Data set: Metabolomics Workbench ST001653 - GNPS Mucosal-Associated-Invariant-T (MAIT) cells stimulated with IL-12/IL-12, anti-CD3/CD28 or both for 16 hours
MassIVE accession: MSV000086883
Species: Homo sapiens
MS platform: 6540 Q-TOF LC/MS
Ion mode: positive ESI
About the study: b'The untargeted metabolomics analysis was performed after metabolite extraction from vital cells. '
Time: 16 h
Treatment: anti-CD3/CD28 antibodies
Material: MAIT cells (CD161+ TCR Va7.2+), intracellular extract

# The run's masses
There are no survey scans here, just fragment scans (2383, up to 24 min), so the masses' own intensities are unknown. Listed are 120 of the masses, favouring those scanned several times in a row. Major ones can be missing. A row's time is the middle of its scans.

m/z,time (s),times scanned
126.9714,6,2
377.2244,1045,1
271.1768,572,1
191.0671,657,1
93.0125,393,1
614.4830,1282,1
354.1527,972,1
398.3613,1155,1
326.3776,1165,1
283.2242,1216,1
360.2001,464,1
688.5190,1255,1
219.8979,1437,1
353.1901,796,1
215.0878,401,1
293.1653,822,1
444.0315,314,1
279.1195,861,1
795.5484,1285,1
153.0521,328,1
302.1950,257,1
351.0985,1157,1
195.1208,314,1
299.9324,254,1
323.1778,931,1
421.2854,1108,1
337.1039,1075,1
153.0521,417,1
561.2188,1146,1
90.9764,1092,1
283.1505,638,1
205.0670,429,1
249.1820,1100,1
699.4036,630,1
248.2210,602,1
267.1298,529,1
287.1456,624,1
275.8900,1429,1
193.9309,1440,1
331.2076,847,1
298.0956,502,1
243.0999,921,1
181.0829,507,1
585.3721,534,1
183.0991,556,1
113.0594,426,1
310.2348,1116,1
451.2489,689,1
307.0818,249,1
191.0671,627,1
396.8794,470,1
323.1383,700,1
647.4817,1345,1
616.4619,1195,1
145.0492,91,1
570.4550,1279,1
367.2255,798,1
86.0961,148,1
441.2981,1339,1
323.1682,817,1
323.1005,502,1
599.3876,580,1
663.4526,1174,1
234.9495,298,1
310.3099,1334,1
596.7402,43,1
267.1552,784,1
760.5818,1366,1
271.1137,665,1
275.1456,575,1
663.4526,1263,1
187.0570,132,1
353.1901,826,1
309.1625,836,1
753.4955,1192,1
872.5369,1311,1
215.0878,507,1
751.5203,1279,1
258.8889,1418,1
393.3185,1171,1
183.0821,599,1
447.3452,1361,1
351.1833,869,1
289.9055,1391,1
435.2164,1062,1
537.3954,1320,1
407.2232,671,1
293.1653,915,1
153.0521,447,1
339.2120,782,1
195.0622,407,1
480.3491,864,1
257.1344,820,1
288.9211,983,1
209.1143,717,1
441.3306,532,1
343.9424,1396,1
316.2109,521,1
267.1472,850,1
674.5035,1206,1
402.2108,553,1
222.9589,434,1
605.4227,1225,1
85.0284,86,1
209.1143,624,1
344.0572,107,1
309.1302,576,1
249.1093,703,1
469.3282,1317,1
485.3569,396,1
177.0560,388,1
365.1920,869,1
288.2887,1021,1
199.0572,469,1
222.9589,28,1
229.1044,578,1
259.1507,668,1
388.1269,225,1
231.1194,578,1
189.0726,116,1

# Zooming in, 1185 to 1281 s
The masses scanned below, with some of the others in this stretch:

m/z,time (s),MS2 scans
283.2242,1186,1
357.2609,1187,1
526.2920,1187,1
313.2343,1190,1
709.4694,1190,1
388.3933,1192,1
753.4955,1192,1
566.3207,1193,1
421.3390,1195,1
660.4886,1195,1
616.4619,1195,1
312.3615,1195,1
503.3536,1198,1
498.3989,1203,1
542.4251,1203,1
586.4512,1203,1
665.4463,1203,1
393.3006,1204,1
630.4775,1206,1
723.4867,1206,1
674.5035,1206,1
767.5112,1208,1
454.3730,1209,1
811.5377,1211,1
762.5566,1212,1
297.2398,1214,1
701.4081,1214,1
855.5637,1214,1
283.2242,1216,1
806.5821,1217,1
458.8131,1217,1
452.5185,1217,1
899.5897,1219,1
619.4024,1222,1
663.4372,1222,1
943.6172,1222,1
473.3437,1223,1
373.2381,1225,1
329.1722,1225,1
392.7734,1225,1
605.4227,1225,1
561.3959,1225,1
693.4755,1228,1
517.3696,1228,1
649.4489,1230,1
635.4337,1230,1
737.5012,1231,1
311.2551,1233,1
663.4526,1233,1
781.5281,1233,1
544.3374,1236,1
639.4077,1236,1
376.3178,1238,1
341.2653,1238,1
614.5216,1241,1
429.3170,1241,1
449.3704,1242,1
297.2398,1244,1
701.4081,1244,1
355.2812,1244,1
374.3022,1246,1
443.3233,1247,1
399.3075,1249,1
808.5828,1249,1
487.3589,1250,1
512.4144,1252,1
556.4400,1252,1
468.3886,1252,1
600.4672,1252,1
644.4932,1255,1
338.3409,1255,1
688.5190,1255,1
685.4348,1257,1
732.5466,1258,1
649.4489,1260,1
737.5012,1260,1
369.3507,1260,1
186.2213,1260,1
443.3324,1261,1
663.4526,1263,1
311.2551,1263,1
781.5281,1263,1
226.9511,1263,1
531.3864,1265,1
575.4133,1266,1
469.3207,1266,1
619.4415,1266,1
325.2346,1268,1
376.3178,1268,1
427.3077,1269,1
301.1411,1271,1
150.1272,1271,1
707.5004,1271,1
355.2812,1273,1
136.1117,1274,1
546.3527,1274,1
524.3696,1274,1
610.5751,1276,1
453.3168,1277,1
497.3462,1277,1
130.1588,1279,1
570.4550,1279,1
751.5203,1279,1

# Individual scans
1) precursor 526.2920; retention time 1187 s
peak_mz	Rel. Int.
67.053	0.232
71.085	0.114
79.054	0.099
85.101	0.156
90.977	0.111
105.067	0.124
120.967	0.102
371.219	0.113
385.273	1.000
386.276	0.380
Level 3: LPE 22:6 | C27H44NO7P | [M+H]+. The chain is known only by its carbons and double bonds.
Peak formulas, by exact mass:
  67.053 C5H7+
  71.085 C5H11+
  79.054 C6H7+
  85.101 C6H13+
  120.967 C2H2O4P+
  385.273 C25H37O3+

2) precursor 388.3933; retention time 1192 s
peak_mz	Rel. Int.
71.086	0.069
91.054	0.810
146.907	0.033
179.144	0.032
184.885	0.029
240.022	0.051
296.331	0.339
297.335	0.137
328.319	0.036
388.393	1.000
Ranked ion formulas (unconfirmed): C27H50N+, score 0.49.

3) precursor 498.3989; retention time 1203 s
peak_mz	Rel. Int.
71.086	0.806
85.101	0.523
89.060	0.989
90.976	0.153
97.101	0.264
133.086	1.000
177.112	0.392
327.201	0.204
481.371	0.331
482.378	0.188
Ion C25H56NO8+, likely [M+NH4]+ of C25H52O8; structure open. (p = 0.91). Likely class: Organooxygen compounds.
Peak formulas, by exact mass:
  71.086 C5H11+
  85.101 C6H13+
  97.101 C7H13+
  133.086 C6H13O3+
  177.112 C8H17O4+
  327.201 C14H31O8+
  481.371 C25H53O8+ (loss of NH3)
Structure candidates for C25H52O8 [M+NH4]+, most likely first:
  CCCCCCCCCCCOCCOCCOCCOCCOCCOCCOCCO 0.55
  not listed 0.45

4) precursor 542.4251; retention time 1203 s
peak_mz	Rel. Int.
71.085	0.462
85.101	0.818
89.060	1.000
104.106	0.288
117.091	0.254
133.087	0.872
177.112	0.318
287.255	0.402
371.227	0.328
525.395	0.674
Composition C27H60NO9+; not identified further. (p = 0.99). Likely class: Organooxygen compounds.
Peak formulas, by exact mass:
  71.085 C5H11+
  85.101 C6H13+
  89.060 C4H9O2+
  117.091 C6H13O2+
  177.112 C8H17O4+
  371.227 C16H35O9+
  525.395 C27H57O9+ (loss of NH3)

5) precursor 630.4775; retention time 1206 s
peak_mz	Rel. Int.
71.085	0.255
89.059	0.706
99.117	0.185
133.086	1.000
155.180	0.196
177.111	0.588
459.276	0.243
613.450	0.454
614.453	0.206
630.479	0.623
Ion C31H68NO11+, likely [M+NH4]+ of C31H64O11; structure open. (p = 0.91). Likely class: Organooxygen compounds.
Peak formulas, by exact mass:
  71.085 C5H11+
  89.059 C4H9O2+
  99.117 C7H15+
  133.086 C6H13O3+
  177.111 C8H17O4+
  459.276 C20H43O11+
  613.450 C31H65O11+ (loss of NH3)
  630.479 precursor
Structure candidates for C31H64O11 [M+NH4]+, most likely first:
  CCCCCCCCCCCOCCOCCOCCOCCOCCOCCOCCOCCOCCOCCO 0.48
  not listed 0.52

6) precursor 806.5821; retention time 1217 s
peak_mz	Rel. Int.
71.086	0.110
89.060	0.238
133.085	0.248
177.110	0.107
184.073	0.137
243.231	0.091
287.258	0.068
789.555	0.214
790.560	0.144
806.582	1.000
Precursor loses NH3 to 789.555.

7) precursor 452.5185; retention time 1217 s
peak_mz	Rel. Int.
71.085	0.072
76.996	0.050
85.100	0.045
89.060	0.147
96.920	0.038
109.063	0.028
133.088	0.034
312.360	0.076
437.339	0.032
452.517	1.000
Ion formula probably C31H66N+.

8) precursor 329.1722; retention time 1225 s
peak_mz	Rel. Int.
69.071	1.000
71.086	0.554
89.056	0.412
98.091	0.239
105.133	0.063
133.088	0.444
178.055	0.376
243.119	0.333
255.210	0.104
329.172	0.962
No confident match or formula.

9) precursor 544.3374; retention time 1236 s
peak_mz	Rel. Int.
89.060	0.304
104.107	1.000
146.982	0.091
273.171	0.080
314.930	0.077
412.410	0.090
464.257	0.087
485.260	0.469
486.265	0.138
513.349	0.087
Likely the lipid LPC 18:1 (C26H52NO7P, [M+Na]+). (p = 0.75).
Peak formulas, by exact mass:
  104.107 C5H14NO+
  485.260 C23H43NaO7P+ (loss of C3H9N)

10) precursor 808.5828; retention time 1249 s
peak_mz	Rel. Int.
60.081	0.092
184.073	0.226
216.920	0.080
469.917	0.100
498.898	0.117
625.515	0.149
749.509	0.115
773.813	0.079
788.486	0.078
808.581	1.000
Ion formula probably C44H84NNaO8P+.

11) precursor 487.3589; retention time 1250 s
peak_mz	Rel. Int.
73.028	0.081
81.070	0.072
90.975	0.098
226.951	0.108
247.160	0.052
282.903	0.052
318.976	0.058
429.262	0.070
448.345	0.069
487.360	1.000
Not annotated.

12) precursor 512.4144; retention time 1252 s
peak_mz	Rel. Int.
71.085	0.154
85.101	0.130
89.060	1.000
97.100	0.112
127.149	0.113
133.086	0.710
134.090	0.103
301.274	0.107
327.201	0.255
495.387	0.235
Ion C26H58NO8+, likely [M+NH4]+ of C26H54O8; structure open. (p = 0.81). Likely class: Organooxygen compounds.
Peak formulas, by exact mass:
  71.085 C5H11+
  85.101 C6H13+
  89.060 C4H9O2+
  97.100 C7H13+
  133.086 C6H13O3+
  327.201 C14H31O8+
  495.387 C26H55O8+ (loss of NH3)
Structure candidates for C26H54O8 [M+NH4]+, most likely first:
  Dodecylheptaglycol, CCCCCCCCCCCCOCCOCCOCCOCCOCCOCCOCCO 0.38
  CCCCCCOCCOCCOCCOCCOCCOCCOCCOCCCCCC 0.03
  not listed 0.59

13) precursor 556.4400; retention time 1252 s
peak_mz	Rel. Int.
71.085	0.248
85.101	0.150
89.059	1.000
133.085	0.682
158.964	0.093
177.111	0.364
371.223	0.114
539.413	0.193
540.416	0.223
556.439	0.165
Ion C28H62NO9+, likely [M+NH4]+ of C28H58O9; structure open. (p = 0.96). Likely class: Organooxygen compounds.
Peak formulas, by exact mass:
  71.085 C5H11+
  85.101 C6H13+
  89.059 C4H9O2+
  133.085 C6H13O3+
  177.111 C8H17O4+
  539.413 C28H59O9+ (loss of NH3)
  556.439 precursor
Structure candidates for C28H58O9 [M+NH4]+, most likely first:
  Octaethylene glycol monododecyl ether, CCCCCCCCCCCCOCCOCCOCCOCCOCCOCCOCCOCCO 0.49
  CCCCCCOCCOCCOCCOCCOCCOCCOCCOCCOCCCCCC 0.04
  not listed 0.47

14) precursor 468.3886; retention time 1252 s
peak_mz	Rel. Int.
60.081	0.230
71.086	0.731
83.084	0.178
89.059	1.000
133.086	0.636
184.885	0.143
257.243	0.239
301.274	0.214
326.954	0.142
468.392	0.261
Ion formula probably C24H54NO7+. (p = 0.65).
Peak formulas, by exact mass:
  71.086 C5H11+
  468.392 precursor

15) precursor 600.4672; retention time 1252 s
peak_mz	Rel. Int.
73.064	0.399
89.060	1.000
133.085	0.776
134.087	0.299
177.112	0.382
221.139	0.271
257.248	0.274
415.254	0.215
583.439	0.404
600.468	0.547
Composition C30H66NO10+; not identified further. (p = 1.00). Likely class: Organooxygen compounds.
Peak formulas, by exact mass:
  73.064 C4H9O+
  89.060 C4H9O2+
  133.085 C6H13O3+
  177.112 C8H17O4+
  221.139 C13H19NO2+•
  415.254 C18H39O10+
  583.439 C30H63O10+ (loss of NH3)
  600.468 precursor

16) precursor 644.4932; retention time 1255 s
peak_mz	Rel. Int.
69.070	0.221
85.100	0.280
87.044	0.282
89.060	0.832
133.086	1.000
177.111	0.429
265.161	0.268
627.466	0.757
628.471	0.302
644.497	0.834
Precursor loses NH3 to 627.466.

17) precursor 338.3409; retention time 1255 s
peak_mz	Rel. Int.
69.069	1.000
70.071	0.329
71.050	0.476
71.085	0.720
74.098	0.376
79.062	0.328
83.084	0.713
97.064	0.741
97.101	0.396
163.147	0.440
Tentatively the lipid FA 22:1 amide (C22H43NO, [M+H]+).

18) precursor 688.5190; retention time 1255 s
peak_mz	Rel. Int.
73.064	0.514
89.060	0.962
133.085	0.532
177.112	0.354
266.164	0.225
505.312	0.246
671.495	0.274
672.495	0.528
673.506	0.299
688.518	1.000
Composition C34H74NO12+; not identified further.

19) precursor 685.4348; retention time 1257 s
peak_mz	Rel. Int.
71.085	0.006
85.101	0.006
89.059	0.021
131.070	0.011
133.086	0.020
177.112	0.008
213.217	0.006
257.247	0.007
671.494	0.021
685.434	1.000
Ion formula probably C42H63NaO4P+. Another ion of the same compound would help confirm this.

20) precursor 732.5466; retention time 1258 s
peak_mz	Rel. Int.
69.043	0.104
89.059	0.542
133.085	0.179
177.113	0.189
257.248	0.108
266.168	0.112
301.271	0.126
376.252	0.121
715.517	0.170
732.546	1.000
Ion formula probably C36H78NO13+. (p = 0.58).
Peak formulas, by exact mass:
  89.059 C4H9O2+
  133.085 C6H13O3+
  177.113 C11H15NO+•
  257.248 C16H33O2+
  715.517 C36H75O13+ (loss of NH3)
  732.546 precursor

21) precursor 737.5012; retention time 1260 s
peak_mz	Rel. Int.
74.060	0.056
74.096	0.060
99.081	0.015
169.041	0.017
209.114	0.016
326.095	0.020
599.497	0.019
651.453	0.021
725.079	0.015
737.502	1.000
Ion formula probably C36H74NaO13+. This scan alone may not settle the call.

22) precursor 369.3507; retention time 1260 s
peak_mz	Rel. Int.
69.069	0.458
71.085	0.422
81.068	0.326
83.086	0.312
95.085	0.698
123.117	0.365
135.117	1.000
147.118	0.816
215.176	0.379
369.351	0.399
Composition C27H45+; not identified further. (p = 0.96). Likely class: Steroids and steroid derivatives.
Peak formulas, by exact mass:
  69.069 C5H9+
  71.085 C5H11+
  83.086 C6H11+
  95.085 C7H11+
  123.117 C9H15+
  135.117 C10H15+
  369.351 precursor

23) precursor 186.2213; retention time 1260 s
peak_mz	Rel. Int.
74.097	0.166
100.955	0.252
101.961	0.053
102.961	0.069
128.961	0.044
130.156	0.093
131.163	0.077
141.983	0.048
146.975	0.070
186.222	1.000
Composition C12H28N+; not identified further. This scan alone may not settle the call.

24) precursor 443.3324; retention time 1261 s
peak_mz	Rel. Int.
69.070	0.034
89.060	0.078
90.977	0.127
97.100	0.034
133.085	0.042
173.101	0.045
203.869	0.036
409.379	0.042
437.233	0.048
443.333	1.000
Not annotated.

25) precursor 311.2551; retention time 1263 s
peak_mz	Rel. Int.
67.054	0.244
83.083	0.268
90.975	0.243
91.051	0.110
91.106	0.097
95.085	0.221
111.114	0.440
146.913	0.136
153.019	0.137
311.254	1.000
No annotation.

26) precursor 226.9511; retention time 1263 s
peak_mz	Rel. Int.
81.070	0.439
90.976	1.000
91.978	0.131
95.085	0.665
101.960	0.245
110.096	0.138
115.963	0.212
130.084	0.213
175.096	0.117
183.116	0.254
Unassigned.

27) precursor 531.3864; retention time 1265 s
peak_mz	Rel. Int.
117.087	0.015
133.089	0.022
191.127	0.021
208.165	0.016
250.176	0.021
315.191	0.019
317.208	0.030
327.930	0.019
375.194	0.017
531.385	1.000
Ion formula probably C27H56NaO8+. This scan alone may not settle the call.

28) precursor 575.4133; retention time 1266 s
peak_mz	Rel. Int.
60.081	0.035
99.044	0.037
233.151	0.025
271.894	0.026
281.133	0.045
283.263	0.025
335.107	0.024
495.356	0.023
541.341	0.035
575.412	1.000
Ion formula probably C29H60NaO9+. Another ion of the same compound would help confirm this.

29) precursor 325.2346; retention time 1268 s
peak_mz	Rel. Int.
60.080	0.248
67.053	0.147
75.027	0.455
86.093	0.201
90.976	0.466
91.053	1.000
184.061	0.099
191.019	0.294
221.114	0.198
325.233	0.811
Ion formula probably C17H34NaO4+.

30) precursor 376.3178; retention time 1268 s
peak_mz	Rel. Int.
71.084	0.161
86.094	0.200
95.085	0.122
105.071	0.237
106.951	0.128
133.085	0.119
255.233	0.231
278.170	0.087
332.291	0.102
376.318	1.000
Not annotated.

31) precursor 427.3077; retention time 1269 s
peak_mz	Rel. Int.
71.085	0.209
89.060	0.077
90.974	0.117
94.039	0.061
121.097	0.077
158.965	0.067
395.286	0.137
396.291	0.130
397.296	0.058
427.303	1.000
No annotation.

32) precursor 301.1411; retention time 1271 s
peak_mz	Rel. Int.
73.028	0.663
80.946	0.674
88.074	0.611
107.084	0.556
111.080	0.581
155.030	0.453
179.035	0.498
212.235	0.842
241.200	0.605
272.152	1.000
Ion formula probably C16H22NaO4+. This scan alone may not settle the call.

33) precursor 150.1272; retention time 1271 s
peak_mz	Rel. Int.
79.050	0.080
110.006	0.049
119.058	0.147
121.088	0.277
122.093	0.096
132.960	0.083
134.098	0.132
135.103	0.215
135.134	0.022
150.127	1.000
Composition C10H16N+; not identified further. This scan alone may not settle the call.

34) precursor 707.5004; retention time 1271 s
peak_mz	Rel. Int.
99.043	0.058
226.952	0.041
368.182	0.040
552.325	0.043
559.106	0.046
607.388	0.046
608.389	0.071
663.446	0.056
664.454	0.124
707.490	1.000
Unknown.

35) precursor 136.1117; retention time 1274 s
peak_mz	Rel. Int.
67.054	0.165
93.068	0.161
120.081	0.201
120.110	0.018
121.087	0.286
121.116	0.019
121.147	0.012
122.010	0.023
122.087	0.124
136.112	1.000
Composition C9H14N+; not identified further. This scan alone may not settle the call. (p = 0.95).
Peak formulas, by exact mass:
  67.054 C5H7+ (loss of C4H7N)
  120.081 C8H10N+ (loss of CH4)
  121.087 C8H11N+•
  136.112 precursor

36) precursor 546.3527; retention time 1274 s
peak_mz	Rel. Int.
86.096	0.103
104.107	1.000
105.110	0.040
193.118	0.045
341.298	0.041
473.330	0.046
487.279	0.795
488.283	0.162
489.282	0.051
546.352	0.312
Composition C26H54NNaO7P+; not identified further. (p = 1.00). Likely class: Glycerophospholipids.
Peak formulas, by exact mass:
  86.096 C5H12N+
  104.107 C5H14NO+
  487.279 C23H45NaO7P+ (loss of C3H9N)
  546.352 precursor

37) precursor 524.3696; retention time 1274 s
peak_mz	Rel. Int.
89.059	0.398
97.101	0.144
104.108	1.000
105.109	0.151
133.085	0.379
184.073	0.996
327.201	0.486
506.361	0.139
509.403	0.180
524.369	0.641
[M+H]+ of LPC 18:0, C26H54NO7P (rule-based lipid annotation). The spectrum gives chain length, not branching or attachment site.
Peak formulas, by exact mass:
  97.101 C7H13+
  184.073 C5H15NO4P+
  506.361 C26H53NO6P+ (loss of H2O)
  524.369 precursor

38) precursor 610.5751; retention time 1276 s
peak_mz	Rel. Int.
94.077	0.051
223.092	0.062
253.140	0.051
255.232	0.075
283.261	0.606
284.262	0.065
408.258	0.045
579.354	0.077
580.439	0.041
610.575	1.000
Ion formula probably C38H76NO4+. (p = 0.80).
Peak formulas, by exact mass:
  255.232 C16H31O2+
  283.261 C18H35O2+
  610.575 precursor
Structure candidates for C38H76NO4 [M]+, most likely first:
  bis(2-hexadecanoyloxyethyl)-dimethylazanium, CCCCCCCCCCCCCCCC(=O)OCC[N+](C)(C)CCOC(=O)CCCCCCCCCCCCCCC 0.38
  not listed 0.62

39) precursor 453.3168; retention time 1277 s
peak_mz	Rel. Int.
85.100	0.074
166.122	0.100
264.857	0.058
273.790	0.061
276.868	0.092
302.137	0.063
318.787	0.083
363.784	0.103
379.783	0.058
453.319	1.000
Unknown.

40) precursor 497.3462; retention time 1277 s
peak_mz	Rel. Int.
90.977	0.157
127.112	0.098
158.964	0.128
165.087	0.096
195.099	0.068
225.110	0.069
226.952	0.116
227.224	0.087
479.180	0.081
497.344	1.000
No annotation.

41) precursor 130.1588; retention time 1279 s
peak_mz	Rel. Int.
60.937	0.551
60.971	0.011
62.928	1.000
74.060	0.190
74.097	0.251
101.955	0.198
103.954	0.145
Ion formula probably C8H20N+. This scan alone may not settle the call. Some main peaks are unassigned, so the spectrum may be mixed.

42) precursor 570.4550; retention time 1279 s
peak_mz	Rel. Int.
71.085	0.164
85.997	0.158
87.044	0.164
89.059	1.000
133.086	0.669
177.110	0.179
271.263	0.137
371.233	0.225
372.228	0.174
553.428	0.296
Ion formula probably C29H64NO9+. (p = 0.58).
Peak formulas, by exact mass:
  71.085 C5H11+
  87.044 C4H7O2+
  89.059 C4H9O2+
  133.086 C6H13O3+
  271.263 C17H35O2+
  553.428 C29H61O9+ (loss of NH3)

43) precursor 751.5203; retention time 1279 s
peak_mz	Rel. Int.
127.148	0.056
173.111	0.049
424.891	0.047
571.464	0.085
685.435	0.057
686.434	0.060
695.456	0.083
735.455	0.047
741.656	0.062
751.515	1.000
Ion formula probably C37H76NaO13+. Another ion of the same compound would help confirm this.

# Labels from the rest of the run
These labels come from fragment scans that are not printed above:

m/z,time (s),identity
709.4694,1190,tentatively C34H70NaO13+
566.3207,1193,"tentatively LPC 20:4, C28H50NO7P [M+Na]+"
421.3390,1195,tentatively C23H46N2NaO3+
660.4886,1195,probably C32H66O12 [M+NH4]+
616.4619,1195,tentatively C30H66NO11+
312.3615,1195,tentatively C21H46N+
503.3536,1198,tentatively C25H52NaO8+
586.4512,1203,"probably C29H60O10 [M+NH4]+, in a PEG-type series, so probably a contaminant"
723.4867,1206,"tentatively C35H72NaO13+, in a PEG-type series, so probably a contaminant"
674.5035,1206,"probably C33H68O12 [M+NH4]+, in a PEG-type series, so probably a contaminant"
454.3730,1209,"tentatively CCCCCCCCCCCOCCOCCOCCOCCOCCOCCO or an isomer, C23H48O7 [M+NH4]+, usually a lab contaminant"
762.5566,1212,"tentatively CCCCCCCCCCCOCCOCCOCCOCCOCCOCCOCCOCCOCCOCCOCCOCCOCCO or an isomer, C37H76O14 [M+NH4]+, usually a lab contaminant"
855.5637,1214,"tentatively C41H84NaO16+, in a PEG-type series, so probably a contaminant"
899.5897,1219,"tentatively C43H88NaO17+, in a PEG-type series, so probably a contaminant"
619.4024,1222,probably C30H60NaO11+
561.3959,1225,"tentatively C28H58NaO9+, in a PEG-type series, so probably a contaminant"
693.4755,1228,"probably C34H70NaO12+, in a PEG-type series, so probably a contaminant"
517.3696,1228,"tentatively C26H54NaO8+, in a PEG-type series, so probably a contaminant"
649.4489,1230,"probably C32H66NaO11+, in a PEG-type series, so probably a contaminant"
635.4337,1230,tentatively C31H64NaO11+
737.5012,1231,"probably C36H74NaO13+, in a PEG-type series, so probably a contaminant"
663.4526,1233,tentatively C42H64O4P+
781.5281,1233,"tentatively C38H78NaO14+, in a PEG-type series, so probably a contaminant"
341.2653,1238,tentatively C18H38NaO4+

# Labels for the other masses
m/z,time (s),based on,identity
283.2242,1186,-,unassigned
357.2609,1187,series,"probably a PEG-type polymer or detergent, one of a series 44.026 Da apart in neutral mass"
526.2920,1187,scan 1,"LPE 22:6, C27H44NO7P [M+H]+"
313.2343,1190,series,"probably a PEG-type polymer or detergent, one of a series 44.026 Da apart in neutral mass"
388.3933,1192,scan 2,unassigned
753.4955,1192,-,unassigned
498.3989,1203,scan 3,"probably C25H52O8 [M+NH4]+, in a PEG-type series, so probably a contaminant"
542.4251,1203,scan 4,"C27H60NO9+, in a PEG-type series, so probably a contaminant"
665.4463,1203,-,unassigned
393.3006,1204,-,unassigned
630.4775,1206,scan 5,"probably C31H64O11 [M+NH4]+, in a PEG-type series, so probably a contaminant"
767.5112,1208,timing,"probably [M+Na]+ of the molecule that gives 762.5566 (C37H76O14), usually a lab contaminant"
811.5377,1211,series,"probably a PEG-type polymer or detergent, one of a series 44.026 Da apart in neutral mass"
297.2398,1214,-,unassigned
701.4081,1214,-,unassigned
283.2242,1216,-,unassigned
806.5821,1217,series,"probably a PEG-type polymer or detergent, one of a series 44.026 Da apart in neutral mass"
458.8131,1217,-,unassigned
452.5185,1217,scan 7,tentatively C31H66N+
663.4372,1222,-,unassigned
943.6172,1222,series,"probably a PEG-type polymer or detergent, one of a series 44.026 Da apart in neutral mass"
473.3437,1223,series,"probably a PEG-type polymer or detergent, one of a series 44.026 Da apart in neutral mass"
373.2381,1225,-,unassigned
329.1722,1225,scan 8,unassigned
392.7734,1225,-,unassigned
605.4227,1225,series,"probably a PEG-type polymer or detergent, one of a series 44.026 Da apart in neutral mass"
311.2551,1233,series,"probably a PEG-type polymer or detergent, one of a series 44.026 Da apart in neutral mass"
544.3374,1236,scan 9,"likely LPC 18:1, C26H52NO7P [M+Na]+"
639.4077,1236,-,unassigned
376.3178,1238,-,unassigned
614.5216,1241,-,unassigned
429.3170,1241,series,"probably a PEG-type polymer or detergent, one of a series 44.026 Da apart in neutral mass"
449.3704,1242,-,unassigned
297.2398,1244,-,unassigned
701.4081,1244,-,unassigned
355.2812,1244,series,"probably a PEG-type polymer or detergent, one of a series 44.026 Da apart in neutral mass"
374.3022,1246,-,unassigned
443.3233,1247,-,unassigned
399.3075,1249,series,"probably a PEG-type polymer or detergent, one of a series 44.026 Da apart in neutral mass"
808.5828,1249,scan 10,tentatively C44H84NNaO8P+
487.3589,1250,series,"probably a PEG-type polymer or detergent, one of a series 44.026 Da apart in neutral mass"
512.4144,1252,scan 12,"probably C26H54O8 [M+NH4]+, in a PEG-type series, so probably a contaminant"
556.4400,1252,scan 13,"probably C28H58O9 [M+NH4]+, in a PEG-type series, so probably a contaminant"
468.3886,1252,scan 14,"tentatively C24H54NO7+, in a PEG-type series, so probably a contaminant"
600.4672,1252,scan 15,"C30H66NO10+, in a PEG-type series, so probably a contaminant"
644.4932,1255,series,"probably a PEG-type polymer or detergent, one of a series 44.026 Da apart in neutral mass"
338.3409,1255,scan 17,"tentatively FA 22:1 amide, C22H43NO [M+H]+, usually a lab contaminant"
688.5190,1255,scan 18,"probably C34H74NO12+, in a PEG-type series, so probably a contaminant"
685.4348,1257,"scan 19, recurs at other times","tentatively C42H63NaO4P+ (perhaps background, or a peak's tail)"
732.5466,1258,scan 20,"tentatively C36H78NO13+, in a PEG-type series, so probably a contaminant"
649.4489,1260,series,"probably a PEG-type polymer or detergent, one of a series 44.026 Da apart in neutral mass"
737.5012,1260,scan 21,"tentatively C36H74NaO13+, in a PEG-type series, so probably a contaminant"
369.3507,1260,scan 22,C27H45+
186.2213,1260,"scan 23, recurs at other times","probably C12H28N+ (perhaps background, or a peak's tail)"
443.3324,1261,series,"probably a PEG-type polymer or detergent, one of a series 44.026 Da apart in neutral mass"
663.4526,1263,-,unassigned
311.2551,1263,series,"probably a PEG-type polymer or detergent, one of a series 44.026 Da apart in neutral mass"
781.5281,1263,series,"probably a PEG-type polymer or detergent, one of a series 44.026 Da apart in neutral mass"
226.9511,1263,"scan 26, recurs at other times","unassigned (perhaps background, or a peak's tail)"
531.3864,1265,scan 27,"tentatively C27H56NaO8+, in a PEG-type series, so probably a contaminant"
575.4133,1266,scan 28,"tentatively C29H60NaO9+, in a PEG-type series, so probably a contaminant"
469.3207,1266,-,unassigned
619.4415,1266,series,"probably a PEG-type polymer or detergent, one of a series 44.026 Da apart in neutral mass"
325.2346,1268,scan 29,tentatively C17H34NaO4+
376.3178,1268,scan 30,unassigned
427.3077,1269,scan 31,unassigned
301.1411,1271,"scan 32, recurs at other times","tentatively C16H22NaO4+ (perhaps background, or a peak's tail)"
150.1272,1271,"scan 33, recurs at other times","probably C10H16N+ (perhaps background, or a peak's tail)"
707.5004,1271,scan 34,unassigned
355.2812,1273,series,"probably a PEG-type polymer or detergent, one of a series 44.026 Da apart in neutral mass"
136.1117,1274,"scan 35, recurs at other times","probably C9H14N+ (perhaps background, or a peak's tail)"
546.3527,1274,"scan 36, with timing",probably [M+Na]+ of the molecule that gives 524.3696 (LPC 18:0)
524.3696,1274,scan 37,"LPC 18:0, C26H54NO7P [M+H]+"
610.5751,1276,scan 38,tentatively C38H76NO4+
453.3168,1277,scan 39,unassigned
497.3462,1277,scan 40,unassigned
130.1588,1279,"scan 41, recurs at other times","tentatively C8H20N+ (the spectrum may be mixed) (perhaps background, or a peak's tail)"
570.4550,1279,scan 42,tentatively C29H64NO9+
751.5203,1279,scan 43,tentatively C37H76NaO13+

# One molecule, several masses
- At 1212 s, 2 masses probably come from one molecule, tentatively CCCCCCCCCCCOCCOCCOCCOCCOCCOCCOCCOCCOCCOCCOCCOCCOCCO or an isomer (C37H76O14), usually a lab contaminant: 762.5566 [M+NH4]+ and 767.5112 [M+Na]+.
- At 1274 s, 2 masses probably come from one molecule, LPC 18:0 (C26H54NO7P): 524.3696 [M+H]+ and 546.3527 [M+Na]+.